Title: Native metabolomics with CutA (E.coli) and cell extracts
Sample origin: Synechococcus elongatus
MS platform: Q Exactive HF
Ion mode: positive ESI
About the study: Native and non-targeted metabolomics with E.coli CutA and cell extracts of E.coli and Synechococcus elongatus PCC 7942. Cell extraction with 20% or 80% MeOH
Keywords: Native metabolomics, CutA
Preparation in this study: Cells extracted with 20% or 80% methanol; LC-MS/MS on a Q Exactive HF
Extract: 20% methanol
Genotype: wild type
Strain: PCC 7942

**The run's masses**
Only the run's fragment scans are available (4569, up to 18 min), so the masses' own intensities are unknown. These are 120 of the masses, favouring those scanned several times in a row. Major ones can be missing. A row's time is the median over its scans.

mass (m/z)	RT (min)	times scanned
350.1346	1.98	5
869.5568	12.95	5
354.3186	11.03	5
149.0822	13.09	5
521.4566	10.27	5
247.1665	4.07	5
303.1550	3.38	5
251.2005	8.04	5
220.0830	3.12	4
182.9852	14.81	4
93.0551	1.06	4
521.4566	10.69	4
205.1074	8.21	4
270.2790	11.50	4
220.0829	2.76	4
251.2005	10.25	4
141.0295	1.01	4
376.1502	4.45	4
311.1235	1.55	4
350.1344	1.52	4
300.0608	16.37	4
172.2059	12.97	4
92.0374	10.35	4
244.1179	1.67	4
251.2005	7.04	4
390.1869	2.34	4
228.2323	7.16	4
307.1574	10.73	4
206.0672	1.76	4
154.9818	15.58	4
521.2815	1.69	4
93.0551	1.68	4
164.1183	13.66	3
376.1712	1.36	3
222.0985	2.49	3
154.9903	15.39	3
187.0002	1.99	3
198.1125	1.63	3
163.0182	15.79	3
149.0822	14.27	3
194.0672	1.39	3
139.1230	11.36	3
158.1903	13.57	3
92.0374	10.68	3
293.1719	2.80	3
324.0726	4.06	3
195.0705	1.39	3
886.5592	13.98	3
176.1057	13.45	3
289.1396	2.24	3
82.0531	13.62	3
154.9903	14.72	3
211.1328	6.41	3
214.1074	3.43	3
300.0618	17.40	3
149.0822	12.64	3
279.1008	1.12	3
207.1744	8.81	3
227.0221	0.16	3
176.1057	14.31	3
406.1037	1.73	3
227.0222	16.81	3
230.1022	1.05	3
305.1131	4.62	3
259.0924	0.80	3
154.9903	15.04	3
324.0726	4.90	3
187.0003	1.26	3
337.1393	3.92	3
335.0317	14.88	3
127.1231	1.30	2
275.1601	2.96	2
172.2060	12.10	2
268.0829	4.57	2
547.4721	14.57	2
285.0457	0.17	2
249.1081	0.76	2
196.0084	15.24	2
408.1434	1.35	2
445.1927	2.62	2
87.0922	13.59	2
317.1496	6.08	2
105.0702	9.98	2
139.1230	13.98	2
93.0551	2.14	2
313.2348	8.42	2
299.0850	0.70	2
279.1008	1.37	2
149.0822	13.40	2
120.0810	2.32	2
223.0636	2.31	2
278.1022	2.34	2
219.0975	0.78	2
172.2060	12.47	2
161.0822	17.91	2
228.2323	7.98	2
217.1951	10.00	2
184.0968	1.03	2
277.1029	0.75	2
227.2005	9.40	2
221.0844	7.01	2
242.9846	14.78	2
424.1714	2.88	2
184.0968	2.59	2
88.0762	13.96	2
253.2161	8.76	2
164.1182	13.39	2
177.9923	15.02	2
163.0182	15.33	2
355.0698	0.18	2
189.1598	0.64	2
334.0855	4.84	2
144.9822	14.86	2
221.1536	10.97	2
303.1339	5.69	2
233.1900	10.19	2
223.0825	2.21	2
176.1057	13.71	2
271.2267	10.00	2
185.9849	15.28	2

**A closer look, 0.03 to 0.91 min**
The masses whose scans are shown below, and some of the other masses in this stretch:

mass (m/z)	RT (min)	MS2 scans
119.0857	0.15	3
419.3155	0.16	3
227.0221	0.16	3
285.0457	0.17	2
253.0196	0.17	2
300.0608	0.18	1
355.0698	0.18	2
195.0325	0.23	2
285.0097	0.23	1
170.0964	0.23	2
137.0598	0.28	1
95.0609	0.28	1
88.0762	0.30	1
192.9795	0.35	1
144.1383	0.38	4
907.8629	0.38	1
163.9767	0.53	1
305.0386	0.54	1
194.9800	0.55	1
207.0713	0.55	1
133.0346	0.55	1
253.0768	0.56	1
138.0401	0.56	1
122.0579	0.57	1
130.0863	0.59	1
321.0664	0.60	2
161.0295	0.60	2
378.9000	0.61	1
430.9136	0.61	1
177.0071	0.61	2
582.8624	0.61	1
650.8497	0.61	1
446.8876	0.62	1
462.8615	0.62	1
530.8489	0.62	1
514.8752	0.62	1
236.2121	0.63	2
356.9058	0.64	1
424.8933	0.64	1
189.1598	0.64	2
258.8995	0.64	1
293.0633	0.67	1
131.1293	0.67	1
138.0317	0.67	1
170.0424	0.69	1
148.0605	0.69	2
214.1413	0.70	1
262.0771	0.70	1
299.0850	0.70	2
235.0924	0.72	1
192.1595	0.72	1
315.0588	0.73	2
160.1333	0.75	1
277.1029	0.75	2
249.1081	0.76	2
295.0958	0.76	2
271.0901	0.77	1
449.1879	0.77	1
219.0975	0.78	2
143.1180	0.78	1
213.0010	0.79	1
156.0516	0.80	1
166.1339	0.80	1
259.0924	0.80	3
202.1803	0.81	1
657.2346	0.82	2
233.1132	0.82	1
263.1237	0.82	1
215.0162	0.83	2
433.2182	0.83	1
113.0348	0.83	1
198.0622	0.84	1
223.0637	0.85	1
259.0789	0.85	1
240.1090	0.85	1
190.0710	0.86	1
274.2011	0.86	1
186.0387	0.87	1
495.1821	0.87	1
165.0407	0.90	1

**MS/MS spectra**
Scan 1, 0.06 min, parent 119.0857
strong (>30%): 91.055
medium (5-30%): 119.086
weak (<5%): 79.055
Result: Best ion formula, uncertain: C9H11+.
Peak assignments:
- m/z 119.086 precursor
- m/z 91.055 C7H7+ loss of C2H4

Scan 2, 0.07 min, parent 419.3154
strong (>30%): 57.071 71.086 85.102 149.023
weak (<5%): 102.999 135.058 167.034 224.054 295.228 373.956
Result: Fragments with one fitting formula: 85.102 C6H13+, 71.086 C5H11+. Formula: undetermined. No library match.

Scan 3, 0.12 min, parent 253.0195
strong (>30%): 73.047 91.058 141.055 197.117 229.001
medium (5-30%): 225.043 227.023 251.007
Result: Likely iron adduct ion: FeC7H17O4S+. A better scan would help confirm this.

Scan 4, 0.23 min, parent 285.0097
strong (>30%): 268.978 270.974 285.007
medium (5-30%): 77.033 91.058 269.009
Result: Reads as inorganic or metal-containing ion. A better scan would help confirm this.

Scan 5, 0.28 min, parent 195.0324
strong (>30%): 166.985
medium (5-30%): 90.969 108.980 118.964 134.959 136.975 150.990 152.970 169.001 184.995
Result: Reads as inorganic or metal-containing ion.

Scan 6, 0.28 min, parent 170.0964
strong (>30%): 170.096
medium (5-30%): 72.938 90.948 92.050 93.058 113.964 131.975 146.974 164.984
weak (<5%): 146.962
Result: The ion is C12H12N+. A better scan would help confirm this.

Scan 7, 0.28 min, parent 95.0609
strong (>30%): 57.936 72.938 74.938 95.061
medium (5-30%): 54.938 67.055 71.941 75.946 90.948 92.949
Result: Formula: undetermined. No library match.

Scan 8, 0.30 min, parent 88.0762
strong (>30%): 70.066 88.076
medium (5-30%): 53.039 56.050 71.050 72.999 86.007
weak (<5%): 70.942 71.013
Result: Losses from the precursor: NH3 to 71.050, H2O to 70.066. Formula: undetermined. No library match.

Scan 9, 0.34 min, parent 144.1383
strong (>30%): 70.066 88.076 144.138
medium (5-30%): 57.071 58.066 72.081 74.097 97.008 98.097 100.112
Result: Likely formula C8H17NO ([M+H]+, ion C8H18NO+).
Peak assignments:
- m/z 144.138 precursor
- m/z 100.112 C6H14N+ loss of C2H4O
- m/z 98.097 C6H12N+ loss of C2H6O
- m/z 88.076 C4H10NO+ loss of C4H8
- m/z 74.097 C4H12N+ loss of C4H6O
- m/z 72.081 C4H10N+ loss of C4H8O
- m/z 70.066 C4H8N+ loss of C4H10O
- m/z 58.066 C3H8N+ loss of C5H10O
- m/z 57.071 C4H9+ loss of C4H9NO

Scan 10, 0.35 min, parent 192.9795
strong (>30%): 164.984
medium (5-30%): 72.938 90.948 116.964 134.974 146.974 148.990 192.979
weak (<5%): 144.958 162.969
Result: Reads as inorganic or metal-containing ion.

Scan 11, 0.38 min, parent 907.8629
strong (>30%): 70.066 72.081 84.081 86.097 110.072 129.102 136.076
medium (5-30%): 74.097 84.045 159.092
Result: Fragments with one fitting formula: 159.092 C10H11N2+, 136.076 C8H10NO+, 129.102 C6H13N2O+, 110.072 C5H8N3+, 86.097 C5H12N+, 84.081 C5H10N+, 84.045 C4H6NO+. Possible markers: 159.092 (tryptophan immonium), 136.076 (tyrosine immonium), 110.072 (histidine immonium). Formula: undetermined. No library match.

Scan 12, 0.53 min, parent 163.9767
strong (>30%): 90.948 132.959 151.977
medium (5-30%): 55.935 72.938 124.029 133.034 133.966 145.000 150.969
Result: Reads as inorganic or metal-containing ion.

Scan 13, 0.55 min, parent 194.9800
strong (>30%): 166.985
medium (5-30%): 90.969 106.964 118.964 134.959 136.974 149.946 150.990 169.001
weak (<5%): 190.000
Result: Reads as inorganic or metal-containing ion.

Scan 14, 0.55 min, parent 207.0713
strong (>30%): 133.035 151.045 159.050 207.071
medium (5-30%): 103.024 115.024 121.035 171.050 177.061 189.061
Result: Losses from the precursor: H2O to 189.061, CH2O to 177.061. Formula: undetermined. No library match.

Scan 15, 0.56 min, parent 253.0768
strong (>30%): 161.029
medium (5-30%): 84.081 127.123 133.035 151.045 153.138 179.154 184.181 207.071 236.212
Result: Losses from the precursor: CH2O2 to 207.071. Fragments with one fitting formula: 84.081 C5H10N+. Possible markers: 84.081 (lysine or pipecolate immonium). Formula: undetermined. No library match.

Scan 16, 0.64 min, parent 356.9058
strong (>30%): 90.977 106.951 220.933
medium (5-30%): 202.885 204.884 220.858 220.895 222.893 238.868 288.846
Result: Reads as inorganic or metal-containing ion.

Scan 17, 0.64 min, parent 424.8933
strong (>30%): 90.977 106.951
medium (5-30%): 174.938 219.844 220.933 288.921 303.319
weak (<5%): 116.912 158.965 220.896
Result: Reads as inorganic or metal-containing ion.

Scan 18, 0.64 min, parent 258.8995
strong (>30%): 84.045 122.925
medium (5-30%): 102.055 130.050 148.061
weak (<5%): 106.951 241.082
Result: Formula: undetermined. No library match.

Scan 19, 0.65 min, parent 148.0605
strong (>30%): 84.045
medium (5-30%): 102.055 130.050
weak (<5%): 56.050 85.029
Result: [M+H]+ of glutamic acid (C5H9NO4); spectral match. C(N)(CCC(=O)O)C(=O)O.
Peak assignments:
- m/z 130.050 C5H8NO3+ loss of H2O
- m/z 102.055 C4H8NO2+ loss of CH2O2
- m/z 85.029 C4H5O2+ loss of CH5NO2
- m/z 84.045 C4H6NO+ loss of CH2O2 + H2O
- m/z 56.050 C3H6N+ loss of C2H4O4

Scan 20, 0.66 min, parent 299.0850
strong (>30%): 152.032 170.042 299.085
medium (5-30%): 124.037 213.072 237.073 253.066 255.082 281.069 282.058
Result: [M+Na]+ of C10H16N2O7; best candidate, uncertain: .gamma.-Glutamyl-L-glutamic Acid, NC(CCC(=O)NC(CCC(=O)O)C(=O)O)C(=O)O. Likely class: Carboxylic acids and derivatives.
Peak assignments:
- m/z 299.085 precursor
- m/z 282.058 C10H13NNaO7+ loss of NH3
- m/z 213.072 C5H13N2O7+ loss of C5H3Na
- m/z 170.042 C5H9NNaO4+
- m/z 152.032 C5H7NNaO3+
- m/z 124.037 C4H7NNaO2+
Candidates for C10H16N2O7 [M+Na]+, with the chance of each:
- .gamma.-Glutamyl-L-glutamic Acid, NC(CCC(=O)NC(CCC(=O)O)C(=O)O)C(=O)O (0.65)
- Glu-glu, NC(CCC(=O)O)C(=O)NC(CCC(=O)O)C(=O)O (0.23)
- something else (0.12)

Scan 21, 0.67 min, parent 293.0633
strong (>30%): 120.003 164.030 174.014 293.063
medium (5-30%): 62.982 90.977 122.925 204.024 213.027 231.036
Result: Tentative formulas, best first: C18H13O2S+, score 0.24. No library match.

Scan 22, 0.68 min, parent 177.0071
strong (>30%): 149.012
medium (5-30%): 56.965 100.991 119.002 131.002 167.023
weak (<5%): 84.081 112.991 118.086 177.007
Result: Likely calcium adduct ion: CaC4H9O5+.

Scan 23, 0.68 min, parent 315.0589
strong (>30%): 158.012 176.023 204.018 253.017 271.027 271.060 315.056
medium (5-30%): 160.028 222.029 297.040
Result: Elutes with scan 20, and the two masses fit one molecule, C10H16N2O7, as [M+Na]+ there and [M+K]+ here. Without that clue: The ion is C8H16N2O9P+. A better scan would help confirm this.

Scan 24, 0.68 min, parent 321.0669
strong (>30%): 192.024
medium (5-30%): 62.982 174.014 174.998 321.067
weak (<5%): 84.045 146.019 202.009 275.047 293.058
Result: Losses from the precursor: C5H7NO3 to 192.024. Tentative formulas, best first: C12H18ClN2O4S+, score 0.15. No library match.

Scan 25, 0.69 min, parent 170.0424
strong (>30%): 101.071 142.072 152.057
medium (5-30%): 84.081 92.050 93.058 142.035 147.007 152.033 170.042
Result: Appears at about the same time as scan 19, and together they fit one molecule, C5H9NO4, as [M+H]+ there and [M+Na]+ here. The ion is then C5H9NNaO4+.

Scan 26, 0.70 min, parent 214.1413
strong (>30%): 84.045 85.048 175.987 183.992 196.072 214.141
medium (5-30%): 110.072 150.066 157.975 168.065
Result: Formula: undetermined. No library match.

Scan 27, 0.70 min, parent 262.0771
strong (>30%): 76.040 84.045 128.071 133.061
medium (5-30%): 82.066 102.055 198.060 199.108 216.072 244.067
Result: Losses from the precursor: H2O to 244.067, CH2O2 to 216.072, CH2O2 + H2O to 198.060. Formula: undetermined. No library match.

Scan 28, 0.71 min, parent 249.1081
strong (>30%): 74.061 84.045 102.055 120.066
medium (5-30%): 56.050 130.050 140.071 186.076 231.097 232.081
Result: Likely gamma-glutamylthreonine, CC(O)C(NC(=O)CCC(N)C(=O)O)C(=O)O (C9H16N2O6, [M+H]+).
Peak assignments:
- m/z 232.081 C9H14NO6+ loss of NH3
- m/z 231.097 C9H15N2O5+ loss of H2O
- m/z 186.076 C8H12NO4+ loss of CH5NO2
- m/z 140.071 C7H10NO2+
- m/z 130.050 C5H8NO3+
- m/z 120.066 C4H10NO3+
- m/z 102.055 C4H8NO2+
- m/z 84.045 C4H6NO+
- m/z 74.061 C3H8NO+
- m/z 56.050 C3H6N+
Candidates for C9H16N2O6 [M+H]+, with the chance of each:
- gamma-glutamylthreonine, CC(O)C(NC(=O)CCC(N)C(=O)O)C(=O)O (0.77)
- something else (0.23)

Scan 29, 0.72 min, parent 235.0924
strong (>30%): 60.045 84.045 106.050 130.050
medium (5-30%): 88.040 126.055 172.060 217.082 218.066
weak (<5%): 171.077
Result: [M+H]+ of C8H14N2O6; a weak lead is H-glu-ser-oh, NC(CCC(=O)O)C(=O)NC(CO)C(=O)O or something close to it.
Peak assignments:
- m/z 218.066 C8H12NO6+ loss of NH3
- m/z 217.082 C8H13N2O5+ loss of H2O
- m/z 172.060 C7H10NO4+ loss of CH5NO2
- m/z 171.077 C7H11N2O3+ loss of CH2O2 + H2O
- m/z 130.050 C5H8NO3+
- m/z 126.055 C6H8NO2+
- m/z 106.050 C3H8NO3+
- m/z 88.040 C3H6NO2+
- m/z 84.045 C4H6NO+
- m/z 60.045 C2H6NO+

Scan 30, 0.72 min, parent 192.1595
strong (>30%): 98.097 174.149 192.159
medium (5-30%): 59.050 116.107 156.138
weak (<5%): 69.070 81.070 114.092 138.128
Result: [M+H]+, C9H21NO3, CC(O)CN(CC(C)O)CC(C)O, Triisopropanolamine [level 2] Regioisomers cannot be ruled out by MS2.
Peak assignments:
- m/z 192.159 precursor
- m/z 174.149 C9H20NO2+ loss of H2O
- m/z 156.138 C9H18NO+ loss of 2 H2O
- m/z 138.128 C9H16N+ loss of 3 H2O
- m/z 116.107 C6H14NO+ loss of C3H8O2
- m/z 114.092 C6H12NO+
- m/z 98.097 C6H12N+
- m/z 81.070 C6H9+
- m/z 59.050 C3H7O+

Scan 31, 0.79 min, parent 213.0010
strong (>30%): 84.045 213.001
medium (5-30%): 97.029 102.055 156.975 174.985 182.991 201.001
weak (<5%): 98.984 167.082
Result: Losses from the precursor: CH2O to 182.991. Formula: undetermined. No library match.

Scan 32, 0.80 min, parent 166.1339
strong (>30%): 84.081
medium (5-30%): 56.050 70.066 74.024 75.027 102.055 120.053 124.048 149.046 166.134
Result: Likely formula C9H15N3 ([M+H]+, ion C9H16N3+).
Peak assignments:
- m/z 166.134 precursor
- m/z 84.081 C5H10N+ loss of C4H6N2
- m/z 70.066 C4H8N+ loss of C5H8N2
- m/z 56.050 C3H6N+

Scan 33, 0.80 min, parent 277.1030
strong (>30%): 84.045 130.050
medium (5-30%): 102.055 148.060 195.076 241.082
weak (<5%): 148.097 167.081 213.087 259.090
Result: Appears at about the same time as scan 20, and the two masses fit one molecule, C10H16N2O7, as [M+Na]+ there and [M+H]+ here. Without that clue: [M+H]+ of C10H16N2O7; a weak lead is Glu-glu, NC(CCC(=O)O)C(=O)NC(CCC(=O)O)C(=O)O or something close to it.
Peak assignments:
- m/z 241.082 C10H13N2O5+ loss of 2 H2O
- m/z 213.087 C9H13N2O4+ loss of CH2O2 + H2O
- m/z 195.076 C9H11N2O3+
- m/z 148.060 C5H10NO4+
- m/z 130.050 C5H8NO3+
- m/z 102.055 C4H8NO2+
- m/z 84.045 C4H6NO+

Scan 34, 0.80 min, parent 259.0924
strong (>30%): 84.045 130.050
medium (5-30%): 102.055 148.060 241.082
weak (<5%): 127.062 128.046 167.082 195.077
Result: [M+H-H2O]+ of C10H16N2O7; a weak lead is Glu-glu, NC(CCC(=O)O)C(=O)NC(CCC(=O)O)C(=O)O or something close to it.
Peak assignments:
- m/z 241.082 C10H13N2O5+ loss of H2O
- m/z 148.060 C5H10NO4+
- m/z 130.050 C5H8NO3+
- m/z 102.055 C4H8NO2+
- m/z 84.045 C4H6NO+

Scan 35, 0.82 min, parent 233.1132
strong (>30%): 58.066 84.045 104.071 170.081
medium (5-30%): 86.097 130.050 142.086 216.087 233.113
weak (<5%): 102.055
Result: Likely gamma-Glutamyl-2-aminobutyric acid, CCC(NC(=O)CCC(N)C(=O)O)C(=O)O (C9H16N2O5, [M+H]+).
Peak assignments:
- m/z 233.113 precursor
- m/z 216.087 C9H14NO5+ loss of NH3
- m/z 170.081 C8H12NO3+ loss of CH5NO2
- m/z 142.086 C7H12NO2+ loss of C2H5NO3
- m/z 130.050 C5H8NO3+
- m/z 104.071 C4H10NO2+
- m/z 86.097 C5H12N+
- m/z 84.045 C4H6NO+
- m/z 58.066 C3H8N+
Candidates for C9H16N2O5 [M+H]+, with the chance of each:
- gamma-Glutamyl-2-aminobutyric acid, CCC(NC(=O)CCC(N)C(=O)O)C(=O)O (0.83)
- something else (0.17)

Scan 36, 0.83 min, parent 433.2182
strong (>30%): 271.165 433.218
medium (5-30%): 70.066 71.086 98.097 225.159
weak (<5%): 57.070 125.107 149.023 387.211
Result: Best ion formula, uncertain: C19H33N2O9+.
Peak assignments:
- m/z 433.218 precursor
- m/z 271.165 C13H23N2O4+
- m/z 225.159 C12H21N2O2+
- m/z 149.023 C8H5O3+
- m/z 125.107 C7H13N2+
- m/z 98.097 C6H12N+
- m/z 71.086 C5H11+
- m/z 70.066 C4H8N+
- m/z 57.070 C4H9+

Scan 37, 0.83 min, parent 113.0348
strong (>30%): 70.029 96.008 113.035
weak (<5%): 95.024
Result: [M+H]+ of C4H4N2O2; probably Uracil, O=c1cc[nH]c(=O)[nH]1 or a near isomer.
Peak assignments:
- m/z 113.035 precursor
- m/z 96.008 C4H2NO2+ loss of NH3
- m/z 95.024 C4H3N2O+ loss of H2O
- m/z 70.029 C3H4NO+ loss of HNCO
Candidates for C4H4N2O2 [M+H]+, with the chance of each:
- Uracil, O=c1cc[nH]c(=O)[nH]1 (0.27)
- something else (0.73)

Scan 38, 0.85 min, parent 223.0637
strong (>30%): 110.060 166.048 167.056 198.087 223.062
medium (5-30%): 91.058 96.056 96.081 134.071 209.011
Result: Fragments with one fitting formula: 134.071 C7H8N3+, 110.060 C6H8NO+, 96.081 C6H10N+, 96.056 C4H6N3+. Formula: undetermined. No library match.

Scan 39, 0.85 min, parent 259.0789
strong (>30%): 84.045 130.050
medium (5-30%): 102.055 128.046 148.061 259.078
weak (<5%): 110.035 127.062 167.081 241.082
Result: The ion is C9H16NaO7+. Another ion of the same compound would help confirm this. Some main peaks are unassigned, so the spectrum may be mixed.

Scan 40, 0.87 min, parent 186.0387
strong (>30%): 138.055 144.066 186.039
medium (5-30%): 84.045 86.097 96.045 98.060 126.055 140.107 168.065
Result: Fragments with one fitting formula: 138.055 C7H8NO2+, 126.055 C6H8NO2+, 98.060 C5H8NO+, 96.045 C5H6NO+, 84.045 C4H6NO+. Possible markers: 84.045 (glutamate or glutamine fragment). Formula: undetermined. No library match.

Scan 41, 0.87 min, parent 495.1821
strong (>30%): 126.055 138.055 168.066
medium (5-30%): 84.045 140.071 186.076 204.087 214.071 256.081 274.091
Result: The ion is C19H31N2O13+.
Peak assignments:
- m/z 256.081 C11H14NO6+
- m/z 214.071 C9H12NO5+
- m/z 204.087 C8H14NO5+
- m/z 186.076 C8H12NO4+
- m/z 168.066 C8H10NO3+
- m/z 140.071 C7H10NO2+
- m/z 138.055 C7H8NO2+
- m/z 126.055 C6H8NO2+
- m/z 84.045 C4H6NO+

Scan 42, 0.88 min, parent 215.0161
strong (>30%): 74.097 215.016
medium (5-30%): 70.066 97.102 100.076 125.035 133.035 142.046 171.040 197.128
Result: Formula: undetermined. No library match.

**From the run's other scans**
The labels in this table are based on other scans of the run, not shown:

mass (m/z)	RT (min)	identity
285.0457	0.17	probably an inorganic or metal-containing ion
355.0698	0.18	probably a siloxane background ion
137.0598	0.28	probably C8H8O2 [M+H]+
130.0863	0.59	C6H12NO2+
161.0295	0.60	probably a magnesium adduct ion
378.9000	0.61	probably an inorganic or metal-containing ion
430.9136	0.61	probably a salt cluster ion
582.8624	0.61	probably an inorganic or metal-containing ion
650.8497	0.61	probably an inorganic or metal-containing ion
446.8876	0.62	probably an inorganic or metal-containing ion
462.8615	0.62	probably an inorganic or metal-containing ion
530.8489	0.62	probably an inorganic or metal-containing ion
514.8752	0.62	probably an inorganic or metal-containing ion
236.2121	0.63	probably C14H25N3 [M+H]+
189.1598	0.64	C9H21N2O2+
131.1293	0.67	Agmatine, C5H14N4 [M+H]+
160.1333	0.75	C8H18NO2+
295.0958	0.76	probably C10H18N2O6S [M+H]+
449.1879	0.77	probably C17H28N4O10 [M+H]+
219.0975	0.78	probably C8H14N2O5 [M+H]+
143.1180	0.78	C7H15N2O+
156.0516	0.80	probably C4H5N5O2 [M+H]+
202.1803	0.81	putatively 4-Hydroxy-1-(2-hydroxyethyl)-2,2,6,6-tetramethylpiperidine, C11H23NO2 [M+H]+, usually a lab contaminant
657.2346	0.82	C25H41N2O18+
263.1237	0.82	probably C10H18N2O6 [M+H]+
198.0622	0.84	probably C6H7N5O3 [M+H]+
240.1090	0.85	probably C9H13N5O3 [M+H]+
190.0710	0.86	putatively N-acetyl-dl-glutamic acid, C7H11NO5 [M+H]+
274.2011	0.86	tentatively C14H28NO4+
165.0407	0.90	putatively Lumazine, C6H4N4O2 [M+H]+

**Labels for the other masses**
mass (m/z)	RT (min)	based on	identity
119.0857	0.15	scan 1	tentatively C9H11+
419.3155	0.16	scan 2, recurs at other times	no label (perhaps background, or a peak's tail)
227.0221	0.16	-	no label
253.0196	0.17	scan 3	probably an iron adduct ion
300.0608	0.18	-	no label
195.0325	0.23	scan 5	probably an inorganic or metal-containing ion
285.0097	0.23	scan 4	probably an inorganic or metal-containing ion
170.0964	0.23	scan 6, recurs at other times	probably C12H12N+ (perhaps background, or a peak's tail)
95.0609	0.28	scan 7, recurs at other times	no label (perhaps background, or a peak's tail)
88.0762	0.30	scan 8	no label
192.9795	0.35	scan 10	probably an inorganic or metal-containing ion
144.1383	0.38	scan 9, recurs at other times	probably C8H17NO [M+H]+ (perhaps background, or a peak's tail)
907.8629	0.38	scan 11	no label
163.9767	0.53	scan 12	probably an inorganic or metal-containing ion
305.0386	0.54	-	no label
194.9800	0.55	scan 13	probably an inorganic or metal-containing ion
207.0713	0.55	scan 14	no label
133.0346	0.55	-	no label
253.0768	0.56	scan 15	no label
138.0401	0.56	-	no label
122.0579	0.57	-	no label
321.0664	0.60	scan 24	no label
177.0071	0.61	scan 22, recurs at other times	probably a calcium adduct ion (perhaps background, or a peak's tail)
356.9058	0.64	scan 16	probably an inorganic or metal-containing ion
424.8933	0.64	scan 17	probably an inorganic or metal-containing ion
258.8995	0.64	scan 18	no label
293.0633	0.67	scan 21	no label
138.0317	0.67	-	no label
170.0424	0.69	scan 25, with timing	probably [M+Na]+ of the molecule that gives 148.0605 (putatively glutamic acid)
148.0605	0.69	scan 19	putatively glutamic acid, C5H9NO4 [M+H]+
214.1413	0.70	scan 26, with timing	probably [M+Na]+ of the molecule that gives 192.1595 (putatively Triisopropanolamine), usually a lab contaminant
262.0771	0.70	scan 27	no label
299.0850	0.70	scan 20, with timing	tentatively .gamma.-Glutamyl-L-glutamic Acid, C10H16N2O7 [M+Na]+, though it may just be [M+Na]+ of the molecule that gives 277.1029 (tentatively Glu-glu or an isomer)
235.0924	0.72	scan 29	tentatively H-glu-ser-oh or an isomer, C8H14N2O6 [M+H]+
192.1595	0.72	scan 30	putatively Triisopropanolamine, C9H21NO3 [M+H]+, usually a lab contaminant
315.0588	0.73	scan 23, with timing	probably C8H16N2O9P+, though it may just be [M+K]+ of the molecule that gives 277.1029 (tentatively Glu-glu or an isomer)
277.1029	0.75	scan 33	tentatively Glu-glu or an isomer, C10H16N2O7 [M+H]+
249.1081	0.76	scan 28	likely gamma-glutamylthreonine, C9H16N2O6 [M+H]+
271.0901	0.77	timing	probably [M+Na]+ of the molecule that gives 249.1081 (likely gamma-glutamylthreonine)
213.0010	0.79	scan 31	no label
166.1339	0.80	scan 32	probably C9H15N3 [M+H]+
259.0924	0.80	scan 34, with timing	probably [M+H-H2O]+ of the molecule that gives 277.1029 (tentatively Glu-glu or an isomer)
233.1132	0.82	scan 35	likely gamma-Glutamyl-2-aminobutyric acid, C9H16N2O5 [M+H]+
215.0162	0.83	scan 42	no label
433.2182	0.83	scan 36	tentatively C19H33N2O9+
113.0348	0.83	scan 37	likely Uracil or an isomer, C4H4N2O2 [M+H]+
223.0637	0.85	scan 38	no label
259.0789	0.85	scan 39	probably C9H16NaO7+ (the spectrum may be mixed)
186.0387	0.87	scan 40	no label
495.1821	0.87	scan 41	C19H31N2O13+

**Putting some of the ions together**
- At 0.69 min, 2 masses probably come from one molecule, putatively glutamic acid (C5H9NO4): 148.0605 [M+H]+ and 170.0424 [M+Na]+.
- At 0.72 min, 2 masses probably come from one molecule, putatively Triisopropanolamine (C9H21NO3), usually a lab contaminant: 192.1595 [M+H]+ and 214.1413 [M+Na]+.
- At 0.75 min, 2 masses probably come from one molecule, tentatively Glu-glu or an isomer (C10H16N2O7): 277.1029 [M+H]+ and 259.0924 [M+H-H2O]+.
- At 0.76 min, 2 masses probably come from one molecule, likely gamma-glutamylthreonine (C9H16N2O6): 249.1081 [M+H]+ and 271.0901 [M+Na]+.